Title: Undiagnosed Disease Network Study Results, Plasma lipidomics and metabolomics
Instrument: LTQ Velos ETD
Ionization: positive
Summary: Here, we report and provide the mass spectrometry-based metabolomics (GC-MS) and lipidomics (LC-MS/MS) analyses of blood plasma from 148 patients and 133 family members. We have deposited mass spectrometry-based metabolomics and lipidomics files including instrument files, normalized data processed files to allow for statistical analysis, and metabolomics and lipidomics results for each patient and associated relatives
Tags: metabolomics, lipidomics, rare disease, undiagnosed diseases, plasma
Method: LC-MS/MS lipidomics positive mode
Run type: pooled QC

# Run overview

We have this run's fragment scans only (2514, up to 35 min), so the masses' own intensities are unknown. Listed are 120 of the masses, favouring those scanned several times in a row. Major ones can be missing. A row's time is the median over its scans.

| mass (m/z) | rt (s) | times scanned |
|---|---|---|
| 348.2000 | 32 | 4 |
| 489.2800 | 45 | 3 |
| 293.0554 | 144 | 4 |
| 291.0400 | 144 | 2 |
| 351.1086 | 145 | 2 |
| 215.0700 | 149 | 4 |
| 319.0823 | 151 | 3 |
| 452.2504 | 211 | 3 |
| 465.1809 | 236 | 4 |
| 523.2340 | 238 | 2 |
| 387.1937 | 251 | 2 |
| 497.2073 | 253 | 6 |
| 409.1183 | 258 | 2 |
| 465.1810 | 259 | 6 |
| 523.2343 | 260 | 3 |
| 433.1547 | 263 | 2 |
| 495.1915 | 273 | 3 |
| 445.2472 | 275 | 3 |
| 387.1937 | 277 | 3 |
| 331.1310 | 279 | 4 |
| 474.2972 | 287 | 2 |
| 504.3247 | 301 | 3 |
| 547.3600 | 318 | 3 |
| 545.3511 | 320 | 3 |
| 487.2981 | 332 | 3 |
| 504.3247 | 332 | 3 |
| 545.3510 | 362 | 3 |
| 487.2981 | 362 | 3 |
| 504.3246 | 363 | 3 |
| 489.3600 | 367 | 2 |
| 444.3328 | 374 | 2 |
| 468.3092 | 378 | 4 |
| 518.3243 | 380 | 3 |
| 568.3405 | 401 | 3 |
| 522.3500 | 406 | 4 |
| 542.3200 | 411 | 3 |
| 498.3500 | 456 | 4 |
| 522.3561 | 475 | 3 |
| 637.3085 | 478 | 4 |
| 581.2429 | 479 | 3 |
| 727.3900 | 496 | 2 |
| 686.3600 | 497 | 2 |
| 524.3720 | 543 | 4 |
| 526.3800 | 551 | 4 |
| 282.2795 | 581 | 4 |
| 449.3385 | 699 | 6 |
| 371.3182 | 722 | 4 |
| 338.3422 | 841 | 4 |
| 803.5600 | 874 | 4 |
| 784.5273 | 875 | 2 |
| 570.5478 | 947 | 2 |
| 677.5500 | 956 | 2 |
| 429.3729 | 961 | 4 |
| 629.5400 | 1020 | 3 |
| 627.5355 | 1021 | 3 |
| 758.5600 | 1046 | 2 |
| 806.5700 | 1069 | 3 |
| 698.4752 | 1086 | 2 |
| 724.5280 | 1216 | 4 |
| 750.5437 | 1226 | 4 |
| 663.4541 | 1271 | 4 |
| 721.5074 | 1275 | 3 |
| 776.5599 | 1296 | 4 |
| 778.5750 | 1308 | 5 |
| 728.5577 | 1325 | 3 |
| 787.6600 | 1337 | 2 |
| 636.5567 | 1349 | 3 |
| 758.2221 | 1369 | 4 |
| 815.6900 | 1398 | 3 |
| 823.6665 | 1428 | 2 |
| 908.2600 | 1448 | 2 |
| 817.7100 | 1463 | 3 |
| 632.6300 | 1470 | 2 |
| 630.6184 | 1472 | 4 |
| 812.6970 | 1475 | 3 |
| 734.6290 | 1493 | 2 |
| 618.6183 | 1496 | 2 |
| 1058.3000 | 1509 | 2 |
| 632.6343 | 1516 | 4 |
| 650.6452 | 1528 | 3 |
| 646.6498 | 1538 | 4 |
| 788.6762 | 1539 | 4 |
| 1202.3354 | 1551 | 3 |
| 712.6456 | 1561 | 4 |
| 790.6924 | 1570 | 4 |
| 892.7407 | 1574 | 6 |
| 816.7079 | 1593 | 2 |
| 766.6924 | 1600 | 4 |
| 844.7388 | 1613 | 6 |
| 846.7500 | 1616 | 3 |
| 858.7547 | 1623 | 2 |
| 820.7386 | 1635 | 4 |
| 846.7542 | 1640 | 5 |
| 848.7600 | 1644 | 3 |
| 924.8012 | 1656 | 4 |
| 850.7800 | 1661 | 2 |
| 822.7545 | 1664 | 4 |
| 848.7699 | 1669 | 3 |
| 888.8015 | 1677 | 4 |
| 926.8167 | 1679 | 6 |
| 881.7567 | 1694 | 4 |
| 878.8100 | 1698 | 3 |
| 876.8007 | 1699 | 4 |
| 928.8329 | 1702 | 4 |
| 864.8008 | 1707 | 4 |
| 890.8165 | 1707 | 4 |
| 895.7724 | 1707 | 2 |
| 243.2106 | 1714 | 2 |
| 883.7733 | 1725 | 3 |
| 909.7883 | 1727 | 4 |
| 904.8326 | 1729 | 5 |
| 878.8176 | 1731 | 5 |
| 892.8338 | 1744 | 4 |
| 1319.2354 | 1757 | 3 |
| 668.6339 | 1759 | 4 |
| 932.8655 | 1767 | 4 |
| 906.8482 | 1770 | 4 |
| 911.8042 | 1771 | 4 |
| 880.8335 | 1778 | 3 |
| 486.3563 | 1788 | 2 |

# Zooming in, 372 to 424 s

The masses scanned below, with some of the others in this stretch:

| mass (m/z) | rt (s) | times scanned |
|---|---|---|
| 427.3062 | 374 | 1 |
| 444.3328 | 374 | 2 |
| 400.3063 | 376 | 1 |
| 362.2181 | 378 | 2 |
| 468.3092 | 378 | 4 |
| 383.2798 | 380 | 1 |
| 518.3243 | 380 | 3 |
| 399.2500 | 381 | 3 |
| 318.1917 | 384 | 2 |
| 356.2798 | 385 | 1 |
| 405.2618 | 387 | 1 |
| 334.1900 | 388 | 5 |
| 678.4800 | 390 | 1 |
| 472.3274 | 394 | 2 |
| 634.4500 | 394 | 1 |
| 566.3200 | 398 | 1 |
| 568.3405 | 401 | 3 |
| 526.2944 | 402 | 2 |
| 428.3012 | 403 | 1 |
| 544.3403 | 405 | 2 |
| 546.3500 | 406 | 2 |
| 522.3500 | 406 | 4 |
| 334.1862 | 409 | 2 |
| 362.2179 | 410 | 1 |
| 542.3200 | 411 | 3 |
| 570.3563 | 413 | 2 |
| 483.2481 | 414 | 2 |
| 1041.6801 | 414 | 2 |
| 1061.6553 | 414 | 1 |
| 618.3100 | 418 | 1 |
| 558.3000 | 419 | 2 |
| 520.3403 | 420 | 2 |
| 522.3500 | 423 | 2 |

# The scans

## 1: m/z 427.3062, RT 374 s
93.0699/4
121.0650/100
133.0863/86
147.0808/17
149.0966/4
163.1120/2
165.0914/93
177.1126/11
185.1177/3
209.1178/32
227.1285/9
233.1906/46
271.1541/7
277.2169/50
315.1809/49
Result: Tentatively CC(C)(C)CC(C)(C)c1ccc(OCCOCCOCCOCCOCCO)cc1 (C24H42O6, [M+H]+). Class: Benzene and substituted derivatives.
Peaks:
  121.0650 = C8H9O+
  147.0808 = C10H11O+
  165.0914 = C10H13O2+
  209.1178 = C12H17O3+
  227.1285 = C12H19O4+
  233.1906 = C16H25O+
  271.1541 = C14H23O5+
  277.2169 = C18H29O2+
  315.1809 = C16H27O6+
Candidates for C24H42O6 [M+H]+, with the chance of each:
  69% CC(C)(C)CC(C)(C)c1ccc(OCCOCCOCCOCCOCCO)cc1
  4% CCCCCC(C)(C)c1ccc(OCCOCCOCCOCCOCCO)cc1
  27% not listed

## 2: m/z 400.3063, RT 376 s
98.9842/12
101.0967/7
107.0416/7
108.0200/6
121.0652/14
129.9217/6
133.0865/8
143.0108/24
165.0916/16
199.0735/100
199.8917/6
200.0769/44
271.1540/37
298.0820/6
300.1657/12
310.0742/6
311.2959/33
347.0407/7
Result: Composition C22H42NO5+; not identified further.

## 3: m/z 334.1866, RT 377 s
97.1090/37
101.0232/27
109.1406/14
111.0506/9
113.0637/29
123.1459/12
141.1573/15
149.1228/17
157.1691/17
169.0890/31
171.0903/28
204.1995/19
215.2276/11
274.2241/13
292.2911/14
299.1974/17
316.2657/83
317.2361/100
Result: Ion formula probably C15H28NO7+. A better scan would help confirm this.

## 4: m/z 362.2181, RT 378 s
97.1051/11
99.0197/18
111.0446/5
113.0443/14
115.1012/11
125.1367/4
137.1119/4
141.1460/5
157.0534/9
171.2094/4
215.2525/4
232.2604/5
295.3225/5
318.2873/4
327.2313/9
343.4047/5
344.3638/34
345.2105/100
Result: Composition C17H32NO7+; not identified further. A better scan would help confirm this.

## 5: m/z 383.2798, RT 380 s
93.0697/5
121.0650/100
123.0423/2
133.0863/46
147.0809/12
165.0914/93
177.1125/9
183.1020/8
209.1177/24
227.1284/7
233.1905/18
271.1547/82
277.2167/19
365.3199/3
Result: [M+H]+ of C22H38O5, probably Triton X-45(n=4), CC(C)(C)CC(C)(C)c1ccc(OCCOCCOCCOCCO)cc1.
Peaks:
  93.0697 = C7H9+
  121.0650 = C8H9O+
  147.0809 = C10H11O+
  165.0914 = C10H13O2+
  183.1020 = C10H15O3+
  209.1177 = C12H17O3+
  227.1284 = C12H19O4+
  233.1905 = C16H25O+ (*CCOc1ccc(C(C)(C)CC(C)(C)C)cc1)
  271.1547 = C14H23O5+ (*c1ccc(OCCOCCOCCOCCO)cc1)
  277.2167 = C18H29O2+ (*CCOCCOc1ccc(C(C)(C)CC(C)(C)C)cc1)
Candidates for C22H38O5 [M+H]+, with the chance of each:
  75% Triton X-45(n=4), CC(C)(C)CC(C)(C)c1ccc(OCCOCCOCCOCCO)cc1
  25% not listed

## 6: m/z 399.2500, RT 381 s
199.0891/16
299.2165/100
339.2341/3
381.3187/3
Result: Composition C18H40O7P+; not identified further. A better scan would help confirm this.

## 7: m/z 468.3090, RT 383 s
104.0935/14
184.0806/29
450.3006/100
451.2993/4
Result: Composition C22H47NO7P+; not identified further. Class: Glycerophospholipids. A better scan would help confirm this.
Peaks:
  450.3006 = C22H45NO6P+ (H2O lost)

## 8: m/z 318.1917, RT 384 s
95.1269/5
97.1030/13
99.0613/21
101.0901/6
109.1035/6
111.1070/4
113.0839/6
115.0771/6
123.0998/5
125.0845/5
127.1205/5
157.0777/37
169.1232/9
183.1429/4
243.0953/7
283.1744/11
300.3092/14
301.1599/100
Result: Composition C15H28NO6+; not identified further. A better scan would help confirm this. Much of the strong signal is not assigned to this ion.

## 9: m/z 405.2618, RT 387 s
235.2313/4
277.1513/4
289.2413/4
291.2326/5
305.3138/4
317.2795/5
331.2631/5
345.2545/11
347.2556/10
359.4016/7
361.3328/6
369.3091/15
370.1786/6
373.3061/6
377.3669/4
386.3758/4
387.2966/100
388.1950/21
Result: Ion formula probably C22H38NaO5+. This ion alone may not settle the call.

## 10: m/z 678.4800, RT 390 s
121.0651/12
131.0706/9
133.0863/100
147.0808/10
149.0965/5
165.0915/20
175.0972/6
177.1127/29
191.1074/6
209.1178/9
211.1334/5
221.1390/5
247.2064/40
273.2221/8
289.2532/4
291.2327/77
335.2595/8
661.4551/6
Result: Tentatively CCCCCCCCCc1ccc(OCCOCCOCCOCCOCCOCCOCCOCCOCCOCCO)cc1 or a related isomer (C35H64O11, [M+NH4]+). Class: Phenol ethers.
Peaks:
  121.0651 = C8H9O+
  131.0706 = C6H11O3+
  133.0863 = C6H13O3+
  147.0808 = C10H11O+
  149.0965 = C10H13O+
  165.0915 = C10H13O2+
  175.0972 = C8H15O4+
  177.1127 = C8H17O4+
  191.1074 = C12H15O2+
  209.1178 = C12H17O3+
  211.1334 = C12H19O3+
  221.1390 = C10H21O5+
  247.2064 = C17H27O+
  273.2221 = C19H29O+
  289.2532 = C20H33O+
  291.2327 = C19H31O2+
  335.2595 = C21H35O3+
  661.4551 = C35H65O11+ (NH3 lost)
Candidates for C35H64O11 [M+NH4]+, with the chance of each:
  34% CCCCCCCCCc1ccc(OCCOCCOCCOCCOCCOCCOCCOCCOCCOCCO)cc1
  6% CC(C)CC(C)CC(C)c1ccc(OCCOCCOCCOCCOCCOCCOCCOCCOCCOCCO)cc1
  6% CCC(C)CCC(CC)c1ccc(OCCOCCOCCOCCOCCOCCOCCOCCOCCOCCO)cc1
  4% CCCCCCC(C)(C)c1ccc(OCCOCCOCCOCCOCCOCCOCCOCCOCCOCCO)cc1
  3% CC(C)CCCCCCc1ccc(OCCOCCOCCOCCOCCOCCOCCOCCOCCOCCO)cc1
  47% not listed

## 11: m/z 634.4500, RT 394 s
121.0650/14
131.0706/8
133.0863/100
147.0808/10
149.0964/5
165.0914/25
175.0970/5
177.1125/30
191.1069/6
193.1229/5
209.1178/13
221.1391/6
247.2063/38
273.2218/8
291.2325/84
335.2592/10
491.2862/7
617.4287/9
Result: Tentatively Nonoxynol-9, CCCCCCCCCc1ccc(OCCOCCOCCOCCOCCOCCOCCOCCOCCO)cc1 (C33H60O10, [M+NH4]+). Class: Phenol ethers.
Peaks:
  121.0650 = C8H9O+
  131.0706 = C6H11O3+
  133.0863 = C6H13O3+
  147.0808 = C10H11O+
  149.0964 = C10H13O+
  165.0914 = C10H13O2+
  175.0970 = C8H15O4+
  177.1125 = C8H17O4+
  191.1069 = C12H15O2+
  193.1229 = C12H17O2+
  209.1178 = C12H17O3+
  221.1391 = C10H21O5+
  247.2063 = C17H27O+
  273.2218 = C19H29O+
  291.2325 = C19H31O2+
  335.2592 = C21H35O3+
  491.2862 = C24H43O10+
  617.4287 = C33H61O10+ (NH3 lost)
Candidates for C33H60O10 [M+NH4]+, with the chance of each:
  52% Nonoxynol-9, CCCCCCCCCc1ccc(OCCOCCOCCOCCOCCOCCOCCOCCOCCO)cc1
  7% CCC(C)CCC(CC)c1ccc(OCCOCCOCCOCCOCCOCCOCCOCCOCCO)cc1
  6% CCC(C)CC(C)(CC)c1ccc(OCCOCCOCCOCCOCCOCCOCCOCCOCCO)cc1
  5% CCCCCCC(C)(C)c1ccc(OCCOCCOCCOCCOCCOCCOCCOCCOCCO)cc1
  30% not listed

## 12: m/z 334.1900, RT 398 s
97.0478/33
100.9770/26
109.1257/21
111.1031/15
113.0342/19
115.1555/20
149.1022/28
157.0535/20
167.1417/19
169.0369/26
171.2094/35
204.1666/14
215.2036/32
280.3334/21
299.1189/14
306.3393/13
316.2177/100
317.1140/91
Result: Small ions: 113.0342 C4H5N2O2+. Formula: undetermined. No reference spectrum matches.

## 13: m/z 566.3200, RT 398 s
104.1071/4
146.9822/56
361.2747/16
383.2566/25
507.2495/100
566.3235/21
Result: Probably LPC 20:4, C28H50NO7P, as [M+Na]+.
Peaks:
  146.9822 = C2H5NaO4P+
  361.2747 = C23H37O3+
  507.2495 = C25H41NaO7P+ (C3H9N lost)
  566.3235 = precursor

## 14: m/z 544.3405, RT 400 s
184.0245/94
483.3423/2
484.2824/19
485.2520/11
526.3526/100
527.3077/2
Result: Composition C28H51NO7P+; not identified further. A better scan would help confirm this.

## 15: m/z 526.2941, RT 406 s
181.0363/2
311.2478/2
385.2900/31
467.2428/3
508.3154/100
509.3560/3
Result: Ion formula probably C30H36N7O2+. A better scan would help confirm this.

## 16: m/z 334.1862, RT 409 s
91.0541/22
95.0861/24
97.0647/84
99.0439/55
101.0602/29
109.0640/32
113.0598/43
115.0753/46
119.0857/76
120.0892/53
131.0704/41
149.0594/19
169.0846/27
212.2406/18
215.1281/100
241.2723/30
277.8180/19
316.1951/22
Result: C15H28NO7+; most likely C15H24O7 as [M+NH4]+. No structure assigned. A better scan would help confirm this.
Peaks:
  91.0541 = C7H7+
  95.0861 = C7H11+
  97.0647 = C6H9O+
  99.0439 = C5H7O2+
  101.0602 = C5H9O2+
  109.0640 = C7H9O+
  113.0598 = C6H9O2+
  115.0753 = C6H11O2+
  119.0857 = C9H11+
  131.0704 = C6H11O3+
  149.0594 = C9H9O2+
  215.1281 = C11H19O4+

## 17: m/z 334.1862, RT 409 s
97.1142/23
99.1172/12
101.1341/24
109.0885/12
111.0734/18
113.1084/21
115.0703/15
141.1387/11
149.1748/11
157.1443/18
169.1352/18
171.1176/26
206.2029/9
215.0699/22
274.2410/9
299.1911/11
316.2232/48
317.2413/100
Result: Composition C15H28NO7+; not identified further. A better scan would help confirm this.

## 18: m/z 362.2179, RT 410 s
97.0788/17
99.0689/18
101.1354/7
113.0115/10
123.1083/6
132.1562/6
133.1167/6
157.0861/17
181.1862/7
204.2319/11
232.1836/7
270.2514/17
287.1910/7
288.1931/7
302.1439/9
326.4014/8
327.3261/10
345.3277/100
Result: Composition C17H32NO7+; not identified further. A better scan would help confirm this.

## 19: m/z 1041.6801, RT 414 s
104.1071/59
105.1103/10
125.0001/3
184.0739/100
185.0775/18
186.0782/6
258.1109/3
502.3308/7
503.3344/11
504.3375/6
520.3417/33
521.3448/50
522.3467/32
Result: Ion formula probably C52H101N2O14P2+. The selected precursor is its M+2 isotope peak.

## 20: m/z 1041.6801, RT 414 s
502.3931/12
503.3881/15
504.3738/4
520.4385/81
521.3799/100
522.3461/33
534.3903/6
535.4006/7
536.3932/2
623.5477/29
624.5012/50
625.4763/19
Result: Ion formula probably C52H101N2O14P2+. The selected precursor is its M+2 isotope peak.

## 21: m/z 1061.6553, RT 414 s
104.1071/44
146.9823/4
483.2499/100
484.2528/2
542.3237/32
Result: Ion formula probably C52H100N2NaO14P2+. A better scan would help confirm this.
Peaks:
  104.1071 = C5H14NO+
  146.9823 = C2H5NaO4P+

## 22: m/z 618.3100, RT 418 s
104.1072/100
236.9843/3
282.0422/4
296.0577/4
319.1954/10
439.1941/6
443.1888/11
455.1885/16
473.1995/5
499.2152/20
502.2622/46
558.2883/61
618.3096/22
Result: Precursor loses C2H4O2 to 558.2883. Small ions: 104.1072 C5H14NO+. Commonly read as 104.1072 (choline), though other structures fit. Tentative formulas, best first: C33H48NO8S+ 0.09. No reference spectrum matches.

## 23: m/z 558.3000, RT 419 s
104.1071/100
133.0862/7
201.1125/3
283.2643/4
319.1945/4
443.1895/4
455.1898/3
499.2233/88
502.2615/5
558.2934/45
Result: Small ions: 133.0862 C6H13O3+, 104.1071 C5H14NO+. Commonly read as 104.1071 (choline), though other structures fit. Formula: undetermined. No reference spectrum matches.

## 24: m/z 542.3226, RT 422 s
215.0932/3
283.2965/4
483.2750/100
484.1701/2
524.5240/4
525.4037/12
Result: Composition C26H50NNaO7P+; not identified further. A better scan would help confirm this.

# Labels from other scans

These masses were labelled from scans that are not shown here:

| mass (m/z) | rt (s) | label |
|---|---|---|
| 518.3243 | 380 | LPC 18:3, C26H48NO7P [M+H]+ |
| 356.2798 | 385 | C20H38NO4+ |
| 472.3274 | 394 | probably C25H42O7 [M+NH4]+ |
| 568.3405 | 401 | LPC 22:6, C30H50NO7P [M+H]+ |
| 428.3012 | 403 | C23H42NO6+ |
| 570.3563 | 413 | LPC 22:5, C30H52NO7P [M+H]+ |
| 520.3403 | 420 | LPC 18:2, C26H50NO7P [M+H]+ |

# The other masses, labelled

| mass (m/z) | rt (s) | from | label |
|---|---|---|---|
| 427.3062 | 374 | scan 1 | tentatively CC(C)(C)CC(C)(C)c1ccc(OCCOCCOCCOCCOCCO)cc1, C24H42O6 [M+H]+, usually a lab contaminant |
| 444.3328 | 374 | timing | probably [M+NH4]+ of the molecule that gives 427.3062 (tentatively CC(C)(C)CC(C)(C)c1ccc(OCCOCCOCCOCCOCCO)cc1), usually a lab contaminant |
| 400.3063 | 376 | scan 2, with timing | probably [M+NH4]+ of the molecule that gives 383.2798 (likely Triton X-45(n=4)), usually a lab contaminant |
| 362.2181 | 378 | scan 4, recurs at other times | probably C17H32NO7+ (perhaps background, or a peak's tail) |
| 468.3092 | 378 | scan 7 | probably C22H47NO7P+ |
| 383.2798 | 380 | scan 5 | likely Triton X-45(n=4), C22H38O5 [M+H]+, usually a lab contaminant |
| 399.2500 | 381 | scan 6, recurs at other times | probably C18H40O7P+ (perhaps background, or a peak's tail) |
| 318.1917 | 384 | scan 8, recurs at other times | probably C15H28NO6+ (the spectrum may be mixed) (perhaps background, or a peak's tail) |
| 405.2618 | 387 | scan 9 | tentatively C22H38NaO5+ |
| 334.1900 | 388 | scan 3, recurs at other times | tentatively C15H28NO7+ (perhaps background, or a peak's tail) |
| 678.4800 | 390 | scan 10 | tentatively CCCCCCCCCc1ccc(OCCOCCOCCOCCOCCOCCOCCOCCOCCOCCO)cc1 or an isomer, C35H64O11 [M+NH4]+, usually a lab contaminant |
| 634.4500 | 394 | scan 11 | tentatively Nonoxynol-9, C33H60O10 [M+NH4]+, usually a lab contaminant |
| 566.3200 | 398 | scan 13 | likely LPC 20:4, C28H50NO7P [M+Na]+ |
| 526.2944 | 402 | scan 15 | tentatively C30H36N7O2+ |
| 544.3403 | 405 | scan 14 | probably C28H51NO7P+ |
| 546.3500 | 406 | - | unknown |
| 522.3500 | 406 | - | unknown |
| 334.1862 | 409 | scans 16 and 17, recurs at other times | probably C15H24O7 [M+NH4]+ (perhaps background, or a peak's tail) |
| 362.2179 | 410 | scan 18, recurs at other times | probably C17H32NO7+ (perhaps background, or a peak's tail) |
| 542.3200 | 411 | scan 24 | probably C26H50NNaO7P+ |
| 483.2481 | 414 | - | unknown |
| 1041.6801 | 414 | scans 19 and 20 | perhaps an isotope peak of C52H101N2O14P2+ |
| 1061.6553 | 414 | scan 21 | tentatively C52H100N2NaO14P2+ |
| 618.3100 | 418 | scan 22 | unknown |
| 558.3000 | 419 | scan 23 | unknown |
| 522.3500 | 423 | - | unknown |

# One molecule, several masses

- At 374 s, 2 masses probably come from one molecule, tentatively CC(C)(C)CC(C)(C)c1ccc(OCCOCCOCCOCCOCCO)cc1 (C24H42O6), usually a lab contaminant: 427.3062 [M+H]+ and 444.3328 [M+NH4]+.
- At 380 s, 2 masses probably come from one molecule, likely Triton X-45(n=4) (C22H38O5), usually a lab contaminant: 383.2798 [M+H]+ and 400.3063 [M+NH4]+.